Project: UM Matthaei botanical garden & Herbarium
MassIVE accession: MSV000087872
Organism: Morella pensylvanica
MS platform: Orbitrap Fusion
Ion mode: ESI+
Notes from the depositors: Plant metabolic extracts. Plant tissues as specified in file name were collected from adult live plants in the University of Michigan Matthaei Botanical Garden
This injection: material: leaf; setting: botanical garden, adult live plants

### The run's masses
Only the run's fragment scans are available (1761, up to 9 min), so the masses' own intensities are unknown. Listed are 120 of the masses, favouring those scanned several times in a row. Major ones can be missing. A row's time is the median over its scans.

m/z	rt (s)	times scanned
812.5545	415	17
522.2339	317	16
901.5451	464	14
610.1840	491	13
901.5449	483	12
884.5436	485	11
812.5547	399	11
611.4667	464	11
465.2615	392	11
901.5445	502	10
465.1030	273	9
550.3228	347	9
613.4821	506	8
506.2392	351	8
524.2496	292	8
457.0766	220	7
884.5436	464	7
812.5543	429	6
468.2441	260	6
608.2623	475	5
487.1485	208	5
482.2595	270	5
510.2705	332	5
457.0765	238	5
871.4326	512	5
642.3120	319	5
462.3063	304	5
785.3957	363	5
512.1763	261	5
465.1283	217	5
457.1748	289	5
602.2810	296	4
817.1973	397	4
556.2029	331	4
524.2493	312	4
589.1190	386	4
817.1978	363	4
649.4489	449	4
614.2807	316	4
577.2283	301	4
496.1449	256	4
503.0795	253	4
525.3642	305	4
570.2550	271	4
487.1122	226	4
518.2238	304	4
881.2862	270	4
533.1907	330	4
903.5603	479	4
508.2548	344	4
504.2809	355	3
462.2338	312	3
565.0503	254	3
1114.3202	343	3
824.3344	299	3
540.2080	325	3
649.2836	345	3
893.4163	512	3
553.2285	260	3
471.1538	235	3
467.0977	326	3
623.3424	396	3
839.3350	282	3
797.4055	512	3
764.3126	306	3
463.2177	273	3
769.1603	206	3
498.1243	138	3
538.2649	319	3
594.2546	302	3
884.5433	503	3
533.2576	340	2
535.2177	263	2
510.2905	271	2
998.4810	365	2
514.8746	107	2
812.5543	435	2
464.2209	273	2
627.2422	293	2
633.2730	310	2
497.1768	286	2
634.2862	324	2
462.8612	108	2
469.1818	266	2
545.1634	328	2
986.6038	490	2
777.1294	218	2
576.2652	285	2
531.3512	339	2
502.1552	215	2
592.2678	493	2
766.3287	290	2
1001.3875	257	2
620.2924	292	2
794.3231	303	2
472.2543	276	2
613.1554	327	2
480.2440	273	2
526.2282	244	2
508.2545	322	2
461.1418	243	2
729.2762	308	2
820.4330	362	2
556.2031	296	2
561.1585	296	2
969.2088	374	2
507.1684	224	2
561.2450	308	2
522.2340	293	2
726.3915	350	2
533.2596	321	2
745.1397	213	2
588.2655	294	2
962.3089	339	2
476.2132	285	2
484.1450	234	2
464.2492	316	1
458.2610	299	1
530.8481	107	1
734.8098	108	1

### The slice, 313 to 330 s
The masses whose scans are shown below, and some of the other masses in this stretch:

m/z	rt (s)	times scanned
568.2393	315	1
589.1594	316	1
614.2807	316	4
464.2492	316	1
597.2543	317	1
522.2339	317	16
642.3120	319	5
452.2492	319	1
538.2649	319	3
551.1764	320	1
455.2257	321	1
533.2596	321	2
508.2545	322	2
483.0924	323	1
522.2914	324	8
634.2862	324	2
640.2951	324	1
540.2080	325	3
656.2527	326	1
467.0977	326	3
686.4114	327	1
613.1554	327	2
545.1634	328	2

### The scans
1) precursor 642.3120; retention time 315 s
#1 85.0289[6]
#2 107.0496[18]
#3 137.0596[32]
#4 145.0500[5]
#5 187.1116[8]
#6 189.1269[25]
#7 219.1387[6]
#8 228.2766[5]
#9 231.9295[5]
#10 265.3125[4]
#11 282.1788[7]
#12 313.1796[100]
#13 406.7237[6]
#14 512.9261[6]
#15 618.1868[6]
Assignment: Likely formula C31H44O13 ([M+NH4]+, ion C31H48NO13+). Class: Diarylheptanoids.
Assigned peaks: 85.0289 C4H5O2+ | 107.0496 C7H7O+ | 137.0596 C8H9O2+ | 145.0500 C6H9O4+ | 187.1116 C13H15O+ | 189.1269 C13H17O+ | 219.1387 C14H19O2+ | 313.1796 C20H25O3+

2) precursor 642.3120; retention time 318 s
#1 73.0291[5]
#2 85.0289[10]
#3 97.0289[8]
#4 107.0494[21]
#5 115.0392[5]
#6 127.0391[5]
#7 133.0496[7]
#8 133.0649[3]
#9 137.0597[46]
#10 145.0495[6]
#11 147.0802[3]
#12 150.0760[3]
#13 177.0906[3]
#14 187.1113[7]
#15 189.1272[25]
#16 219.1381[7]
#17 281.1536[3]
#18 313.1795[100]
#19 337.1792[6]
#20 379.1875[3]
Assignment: Likely formula C31H44O13 ([M+NH4]+, ion C31H48NO13+).
Assigned peaks: 73.0291 C3H5O2+ | 85.0289 C4H5O2+ | 97.0289 C5H5O2+ | 107.0494 C7H7O+ | 115.0392 C5H7O3+ | 127.0391 C6H7O3+ | 133.0496 C5H9O4+ | 137.0597 C8H9O2+ | 145.0495 C6H9O4+ | 187.1113 C13H15O+ | 189.1272 C13H17O+ | 219.1381 C14H19O2+ | 313.1795 C20H25O3+ | 337.1792 C22H25O3+

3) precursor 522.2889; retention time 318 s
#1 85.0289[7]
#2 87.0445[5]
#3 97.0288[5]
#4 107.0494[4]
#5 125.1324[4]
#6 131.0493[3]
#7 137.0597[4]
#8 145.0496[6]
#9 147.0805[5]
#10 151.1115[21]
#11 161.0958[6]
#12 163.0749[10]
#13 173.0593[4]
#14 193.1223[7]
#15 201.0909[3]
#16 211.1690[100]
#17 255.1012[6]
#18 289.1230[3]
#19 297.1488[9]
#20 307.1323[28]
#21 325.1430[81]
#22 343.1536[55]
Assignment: Likely formula C24H40O11 ([M+NH4]+, ion C24H44NO11+). Some main peaks are unassigned, so the spectrum may be mixed.

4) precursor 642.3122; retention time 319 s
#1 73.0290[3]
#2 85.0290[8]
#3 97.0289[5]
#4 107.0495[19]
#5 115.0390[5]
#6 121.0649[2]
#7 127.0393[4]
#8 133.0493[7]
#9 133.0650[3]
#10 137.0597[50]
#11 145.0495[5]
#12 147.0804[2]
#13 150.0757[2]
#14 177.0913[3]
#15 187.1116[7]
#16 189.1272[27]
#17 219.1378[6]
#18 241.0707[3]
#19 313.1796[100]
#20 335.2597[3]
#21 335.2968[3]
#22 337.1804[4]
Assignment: Likely formula C31H44O13 ([M+NH4]+, ion C31H48NO13+). Class: Diarylheptanoids.
Assigned peaks: 85.0290 C4H5O2+ | 97.0289 C5H5O2+ | 107.0495 C7H7O+ | 115.0390 C5H7O3+ | 133.0493 C5H9O4+ | 137.0597 C8H9O2+ | 145.0495 C6H9O4+ | 187.1116 C13H15O+ | 189.1272 C13H17O+ | 219.1378 C14H19O2+ | 313.1796 C20H25O3+ | 337.1804 C22H25O3+

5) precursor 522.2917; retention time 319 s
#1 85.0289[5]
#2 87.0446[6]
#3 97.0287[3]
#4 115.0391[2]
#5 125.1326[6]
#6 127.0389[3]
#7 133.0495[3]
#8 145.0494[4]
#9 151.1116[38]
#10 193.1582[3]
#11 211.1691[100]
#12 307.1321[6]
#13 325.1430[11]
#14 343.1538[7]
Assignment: Likely formula C24H40O11 ([M+NH4]+, ion C24H44NO11+). Class: Fatty Acyls.
Assigned peaks: 85.0289 C4H5O2+ | 87.0446 C4H7O2+ | 125.1326 C9H17+ | 151.1116 C10H15O+ | 211.1691 C13H23O2+

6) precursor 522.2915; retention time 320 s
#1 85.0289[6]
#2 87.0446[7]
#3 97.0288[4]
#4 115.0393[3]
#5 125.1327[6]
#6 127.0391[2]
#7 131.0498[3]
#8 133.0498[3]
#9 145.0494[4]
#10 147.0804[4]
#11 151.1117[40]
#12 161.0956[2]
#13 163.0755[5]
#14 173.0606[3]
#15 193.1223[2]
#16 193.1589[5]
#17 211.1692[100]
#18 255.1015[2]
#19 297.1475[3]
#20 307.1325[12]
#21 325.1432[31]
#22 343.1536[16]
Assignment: Likely formula C24H40O11 ([M+NH4]+, ion C24H44NO11+). Class: Fatty Acyls.
Assigned peaks: 85.0289 C4H5O2+ | 87.0446 C4H7O2+ | 125.1327 C9H17+ | 145.0494 C6H9O4+ | 151.1117 C10H15O+ | 163.0755 C10H11O2+ | 193.1589 C13H21O+ | 211.1692 C13H23O2+

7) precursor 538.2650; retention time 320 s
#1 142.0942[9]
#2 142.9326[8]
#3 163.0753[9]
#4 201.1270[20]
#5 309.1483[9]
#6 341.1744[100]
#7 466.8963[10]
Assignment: Likely formula C27H36O10 ([M+NH4]+, ion C27H40NO10+).
Assigned peaks: 163.0753 C10H11O2+ | 201.1270 C14H17O+ | 341.1744 C21H25O4+ loss of C6H15NO6

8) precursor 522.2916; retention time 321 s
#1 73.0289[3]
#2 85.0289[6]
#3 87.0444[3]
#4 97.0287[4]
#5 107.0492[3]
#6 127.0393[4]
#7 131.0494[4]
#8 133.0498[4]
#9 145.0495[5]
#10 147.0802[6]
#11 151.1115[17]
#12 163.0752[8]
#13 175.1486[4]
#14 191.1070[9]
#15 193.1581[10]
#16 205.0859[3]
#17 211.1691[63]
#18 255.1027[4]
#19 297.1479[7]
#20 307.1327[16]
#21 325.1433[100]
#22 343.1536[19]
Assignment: Likely formula C24H40O11 ([M+NH4]+, ion C24H44NO11+). Some main peaks are unassigned, so the spectrum may be mixed.

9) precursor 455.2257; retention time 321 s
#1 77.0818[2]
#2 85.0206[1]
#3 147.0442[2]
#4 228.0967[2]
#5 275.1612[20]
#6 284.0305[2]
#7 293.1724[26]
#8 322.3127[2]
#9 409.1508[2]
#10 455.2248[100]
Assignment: Tentative composition C21H36NaO9+.
Assigned peaks: 147.0442 C9H7O2+ | 275.1612 C15H24NaO3+ loss of C6H12O6 | 293.1724 C15H26NaO4+ loss of C6H10O5 | 455.2248 precursor

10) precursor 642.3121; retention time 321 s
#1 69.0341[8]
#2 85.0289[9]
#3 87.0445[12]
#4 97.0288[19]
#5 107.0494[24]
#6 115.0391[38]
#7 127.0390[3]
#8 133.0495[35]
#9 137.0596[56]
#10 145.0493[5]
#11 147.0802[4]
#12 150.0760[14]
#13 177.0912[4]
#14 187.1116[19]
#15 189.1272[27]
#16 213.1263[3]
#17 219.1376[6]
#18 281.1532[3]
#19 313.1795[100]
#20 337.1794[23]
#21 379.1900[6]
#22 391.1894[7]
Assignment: Likely formula C31H44O13 ([M+NH4]+, ion C31H48NO13+). Class: Diarylheptanoids.
Assigned peaks: 69.0341 C4H5O+ | 85.0289 C4H5O2+ | 87.0445 C4H7O2+ | 97.0288 C5H5O2+ | 107.0494 C7H7O+ | 115.0391 C5H7O3+ | 133.0495 C5H9O4+ | 137.0596 C8H9O2+ | 145.0493 C6H9O4+ | 147.0802 C10H11O+ | 150.0760 C5H12NO4+ | 187.1116 C13H15O+ | 189.1272 C13H17O+ | 219.1376 C14H19O2+ | 313.1795 C20H25O3+ | 337.1794 C22H25O3+

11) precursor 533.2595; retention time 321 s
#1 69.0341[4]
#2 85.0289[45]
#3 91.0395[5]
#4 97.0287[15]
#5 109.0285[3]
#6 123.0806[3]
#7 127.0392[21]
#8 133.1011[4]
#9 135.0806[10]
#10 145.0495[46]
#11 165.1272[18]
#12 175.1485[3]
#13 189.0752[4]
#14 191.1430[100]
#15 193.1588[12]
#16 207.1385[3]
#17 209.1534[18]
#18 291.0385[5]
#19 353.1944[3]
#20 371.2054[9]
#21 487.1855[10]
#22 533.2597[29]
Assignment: The ion is C25H41O12+.
Assigned peaks: 85.0289 C4H5O2+ | 91.0395 C3H7O3+ | 97.0287 C5H5O2+ | 127.0392 C6H7O3+ | 135.0806 C9H11O+ | 145.0495 C6H9O4+ | 165.1272 C11H17O+ | 191.1430 C13H19O+ | 193.1588 C13H21O+ | 209.1534 C13H21O2+ | 371.2054 C19H31O7+ loss of C6H10O5 | 533.2597 precursor

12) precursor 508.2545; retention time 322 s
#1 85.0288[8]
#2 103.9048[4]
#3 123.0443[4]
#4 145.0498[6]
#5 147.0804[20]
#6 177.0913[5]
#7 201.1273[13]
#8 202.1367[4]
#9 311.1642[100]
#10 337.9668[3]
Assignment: Likely formula C26H34O9 ([M+NH4]+, ion C26H38NO9+).
Assigned peaks: 85.0288 C4H5O2+ | 145.0498 C6H9O4+ | 147.0804 C10H11O+ | 177.0913 C11H13O2+ | 201.1273 C14H17O+ | 311.1642 C20H23O3+ loss of C6H15NO6

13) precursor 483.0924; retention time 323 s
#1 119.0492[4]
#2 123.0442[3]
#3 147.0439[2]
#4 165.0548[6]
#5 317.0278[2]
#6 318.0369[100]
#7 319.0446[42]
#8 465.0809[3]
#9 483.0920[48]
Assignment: Ranked ion formulas (unconfirmed): C24H19O11+ 0.89. Under C24H19O11+: assigned ions: 319.0446 C15H11O8+, 165.0548 C9H9O3+.

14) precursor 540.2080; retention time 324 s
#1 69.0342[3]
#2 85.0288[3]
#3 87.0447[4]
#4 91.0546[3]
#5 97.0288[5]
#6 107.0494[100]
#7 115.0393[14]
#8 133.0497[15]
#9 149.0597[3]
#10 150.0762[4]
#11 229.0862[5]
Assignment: Likely formula C25H30O12 ([M+NH4]+, ion C25H34NO12+). Class: Benzene and substituted derivatives.
Chance of each structure for C25H30O12 [M+NH4]+: O=C(OCc1ccccc1OC1OC(COC2OCC(O)(CO)C2O)C(O)C(O)C1O)c1ccccc1 (in silico) 0.12 | none of these 0.88
Assigned peaks: 87.0447 C4H7O2+ | 97.0288 C5H5O2+ | 107.0494 C7H7O+ | 115.0393 C5H7O3+ | 133.0497 C5H9O4+ | 150.0762 C5H12NO4+ | 229.0862 C14H13O3+

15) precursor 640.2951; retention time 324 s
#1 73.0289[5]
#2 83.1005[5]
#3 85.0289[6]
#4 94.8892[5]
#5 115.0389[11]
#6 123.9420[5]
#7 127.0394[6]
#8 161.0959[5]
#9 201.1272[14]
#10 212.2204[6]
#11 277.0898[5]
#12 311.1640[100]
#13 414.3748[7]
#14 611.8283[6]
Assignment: Tentative composition C31H46NO13+.
Assigned peaks: 73.0289 C3H5O2+ | 85.0289 C4H5O2+ | 115.0389 C5H7O3+ | 127.0394 C6H7O3+ | 161.0959 C11H13O+ | 201.1272 C14H17O+ | 311.1640 C20H23O3+

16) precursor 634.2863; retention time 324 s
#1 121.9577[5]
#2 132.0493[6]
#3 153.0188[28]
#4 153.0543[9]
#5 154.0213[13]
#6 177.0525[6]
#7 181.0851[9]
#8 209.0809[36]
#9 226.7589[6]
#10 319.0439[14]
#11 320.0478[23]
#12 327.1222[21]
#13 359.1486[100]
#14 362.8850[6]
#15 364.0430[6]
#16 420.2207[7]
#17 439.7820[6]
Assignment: Likely formula C32H40O12 ([M+NH4]+, ion C32H44NO12+).
Chance of each structure for C32H40O12 [M+NH4]+: COc1cc(C(O)C(CO)Oc2c(OC)cc(C3Oc4c(OC)cc(CCCO)cc4C3CO)cc2OC)cc(OC)c1O (in silico) 0.11 | COc1cc(CC(CO)Oc2c(OC)cc(C(O)C(CO)Oc3c(OC)cc(C=CCO)cc3OC)cc2OC)ccc1O 0.10 | none of these 0.79
Assigned peaks: 153.0188 C7H5O4+ | 153.0543 C8H9O3+ | 209.0809 C11H13O4+ | 319.0439 C15H11O8+ | 327.1222 C19H19O5+ | 359.1486 C20H23O6+

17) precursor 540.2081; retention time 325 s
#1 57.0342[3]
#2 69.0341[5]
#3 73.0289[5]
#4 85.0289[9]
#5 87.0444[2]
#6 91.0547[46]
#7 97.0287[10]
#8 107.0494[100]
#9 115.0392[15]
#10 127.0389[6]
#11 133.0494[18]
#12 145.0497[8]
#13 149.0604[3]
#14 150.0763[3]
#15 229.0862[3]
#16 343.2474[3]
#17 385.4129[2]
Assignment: Likely formula C25H30O12 ([M+NH4]+, ion C25H34NO12+).
Assigned peaks: 69.0341 C4H5O+ | 73.0289 C3H5O2+ | 85.0289 C4H5O2+ | 91.0547 C7H7+ | 97.0287 C5H5O2+ | 107.0494 C7H7O+ | 115.0392 C5H7O3+ | 127.0389 C6H7O3+ | 133.0494 C5H9O4+ | 145.0497 C6H9O4+

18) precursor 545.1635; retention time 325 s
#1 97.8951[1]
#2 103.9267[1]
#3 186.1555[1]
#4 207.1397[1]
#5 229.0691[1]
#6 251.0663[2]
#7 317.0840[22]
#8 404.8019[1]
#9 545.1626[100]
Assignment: Comes out with scan 14, and the two masses fit one molecule, C25H30O12, as [M+NH4]+ there and [M+Na]+ here. So this ion is probably C25H30NaO12+.
Assigned peaks: 229.0691 C8H14NaO6+ | 317.0840 C11H18NaO9+ | 545.1626 precursor

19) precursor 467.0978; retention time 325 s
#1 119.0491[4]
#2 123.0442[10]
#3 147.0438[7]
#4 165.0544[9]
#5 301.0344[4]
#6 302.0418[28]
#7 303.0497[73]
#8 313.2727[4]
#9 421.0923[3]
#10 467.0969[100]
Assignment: Ranked ion formulas (unconfirmed): C24H19O10+ 0.76; C25H15N4O6+ 0.14. Under C24H19O10+: peaks explained: 303.0497 C15H11O7+, 301.0344 C15H9O7+, 165.0544 C9H9O3+, 147.0438 C9H7O2+, 123.0442 C7H7O2+, 119.0491 C8H7O+.

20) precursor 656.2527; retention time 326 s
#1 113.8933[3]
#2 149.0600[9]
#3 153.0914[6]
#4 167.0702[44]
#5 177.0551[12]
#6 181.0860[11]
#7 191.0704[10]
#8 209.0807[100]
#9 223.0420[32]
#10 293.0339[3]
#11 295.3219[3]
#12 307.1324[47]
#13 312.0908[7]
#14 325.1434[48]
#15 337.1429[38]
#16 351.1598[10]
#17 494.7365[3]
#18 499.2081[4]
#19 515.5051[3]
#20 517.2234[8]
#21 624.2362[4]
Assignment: Tentative composition C30H42NO15+. This scan alone may not settle the call.
Assigned peaks: 149.0600 C9H9O2+ | 153.0914 C9H13O2+ | 167.0702 C9H11O3+ | 177.0551 C10H9O3+ | 181.0860 C10H13O3+ | 191.0704 C11H11O3+ | 209.0807 C11H13O4+ | 307.1324 C20H19O3+ | 325.1434 C20H21O4+ | 337.1429 C21H21O4+ | 351.1598 C22H23O4+

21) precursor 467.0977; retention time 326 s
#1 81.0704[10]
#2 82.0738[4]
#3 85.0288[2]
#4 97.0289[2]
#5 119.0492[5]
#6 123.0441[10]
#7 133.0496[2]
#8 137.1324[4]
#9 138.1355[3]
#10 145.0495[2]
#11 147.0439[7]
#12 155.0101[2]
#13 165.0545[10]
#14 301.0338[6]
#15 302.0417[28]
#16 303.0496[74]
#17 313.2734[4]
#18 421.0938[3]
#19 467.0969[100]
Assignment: Ranked ion formulas (unconfirmed): C24H19O10+ 0.82. Under C24H19O10+: fragment formulas: 303.0496 C15H11O7+, 301.0338 C15H9O7+, 165.0545 C9H9O3+, 147.0439 C9H7O2+, 123.0441 C7H7O2+, 119.0492 C8H7O+, 81.0704 C6H9+.

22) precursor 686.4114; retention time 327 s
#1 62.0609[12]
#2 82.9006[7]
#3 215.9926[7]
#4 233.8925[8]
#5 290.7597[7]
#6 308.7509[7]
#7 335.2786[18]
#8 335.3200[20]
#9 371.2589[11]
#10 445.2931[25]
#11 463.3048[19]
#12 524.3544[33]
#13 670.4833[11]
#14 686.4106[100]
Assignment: Fragments with one fitting formula: 62.0609 C2H8NO+. Ranked ion formulas (unconfirmed): C35H60NO12+ 0.45.

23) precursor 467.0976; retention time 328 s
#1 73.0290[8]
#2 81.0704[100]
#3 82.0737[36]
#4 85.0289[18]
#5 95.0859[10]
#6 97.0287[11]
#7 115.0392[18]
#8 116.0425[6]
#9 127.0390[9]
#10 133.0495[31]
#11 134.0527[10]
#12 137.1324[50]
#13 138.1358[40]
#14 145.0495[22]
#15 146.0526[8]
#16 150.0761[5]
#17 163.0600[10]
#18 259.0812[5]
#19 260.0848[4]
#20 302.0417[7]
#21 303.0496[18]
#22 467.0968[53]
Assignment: Fragments with one fitting formula: 137.1324 C10H17+, 115.0392 C5H7O3+, 97.0287 C5H5O2+, 95.0859 C7H11+, 85.0289 C4H5O2+, 81.0704 C6H9+, 73.0290 C3H5O2+.

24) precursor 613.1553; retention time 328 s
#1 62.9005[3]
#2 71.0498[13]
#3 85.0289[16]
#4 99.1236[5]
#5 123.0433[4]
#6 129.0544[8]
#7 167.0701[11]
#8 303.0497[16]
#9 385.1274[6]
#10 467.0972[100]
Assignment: Likely formula C30H28O14 ([M+H]+, ion C30H29O14+).
Chance of each structure for C30H28O14 [M+H]+: CC1OC(Oc2c(-c3ccc4c(c3)OC(c3ccc(O)c(O)c3)C(CO)O4)oc3cc(O)cc(O)c3c2=O)C(O)C(O)C1O (in silico) 0.11 | none of these 0.89
Assigned peaks: 71.0498 C4H7O+ | 85.0289 C4H5O2+ | 123.0433 C7H7O2+ | 129.0544 C6H9O3+ | 167.0701 C9H11O3+ | 303.0497 C15H11O7+ | 385.1274 C21H21O7+ | 467.0972 C24H19O10+ loss of C6H10O4

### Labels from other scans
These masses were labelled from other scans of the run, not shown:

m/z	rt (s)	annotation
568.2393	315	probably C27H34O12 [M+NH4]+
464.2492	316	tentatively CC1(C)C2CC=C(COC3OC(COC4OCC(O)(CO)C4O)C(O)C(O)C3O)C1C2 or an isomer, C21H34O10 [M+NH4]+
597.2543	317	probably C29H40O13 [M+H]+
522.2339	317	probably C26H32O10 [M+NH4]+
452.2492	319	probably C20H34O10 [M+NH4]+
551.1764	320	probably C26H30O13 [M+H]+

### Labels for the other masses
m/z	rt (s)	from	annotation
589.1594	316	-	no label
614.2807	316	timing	probably [M+NH4]+ of the molecule that gives 597.2543 (C29H40O13)
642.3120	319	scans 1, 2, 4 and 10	probably C31H44O13 [M+NH4]+
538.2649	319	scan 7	probably C27H36O10 [M+NH4]+
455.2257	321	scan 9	tentatively C21H36NaO9+
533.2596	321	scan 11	C25H41O12+
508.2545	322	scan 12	probably C26H34O9 [M+NH4]+
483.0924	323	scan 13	no label
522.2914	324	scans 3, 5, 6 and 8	probably C24H40O11 [M+NH4]+ (the spectrum may be mixed)
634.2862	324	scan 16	probably C32H40O12 [M+NH4]+
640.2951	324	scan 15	tentatively C31H46NO13+
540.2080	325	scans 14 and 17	probably C25H30O12 [M+NH4]+
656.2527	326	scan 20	tentatively C30H42NO15+
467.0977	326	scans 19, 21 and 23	no label
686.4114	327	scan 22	no label
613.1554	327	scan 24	probably C30H28O14 [M+H]+
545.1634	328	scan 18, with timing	probably [M+Na]+ of the molecule that gives 540.2080 (C25H30O12)

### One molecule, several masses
- At 317 s, 2 masses probably come from one molecule, C29H40O13: 597.2543 [M+H]+ and 614.2807 [M+NH4]+.
- At 325 s, 2 masses probably come from one molecule, C25H30O12: 540.2080 [M+NH4]+ and 545.1634 [M+Na]+.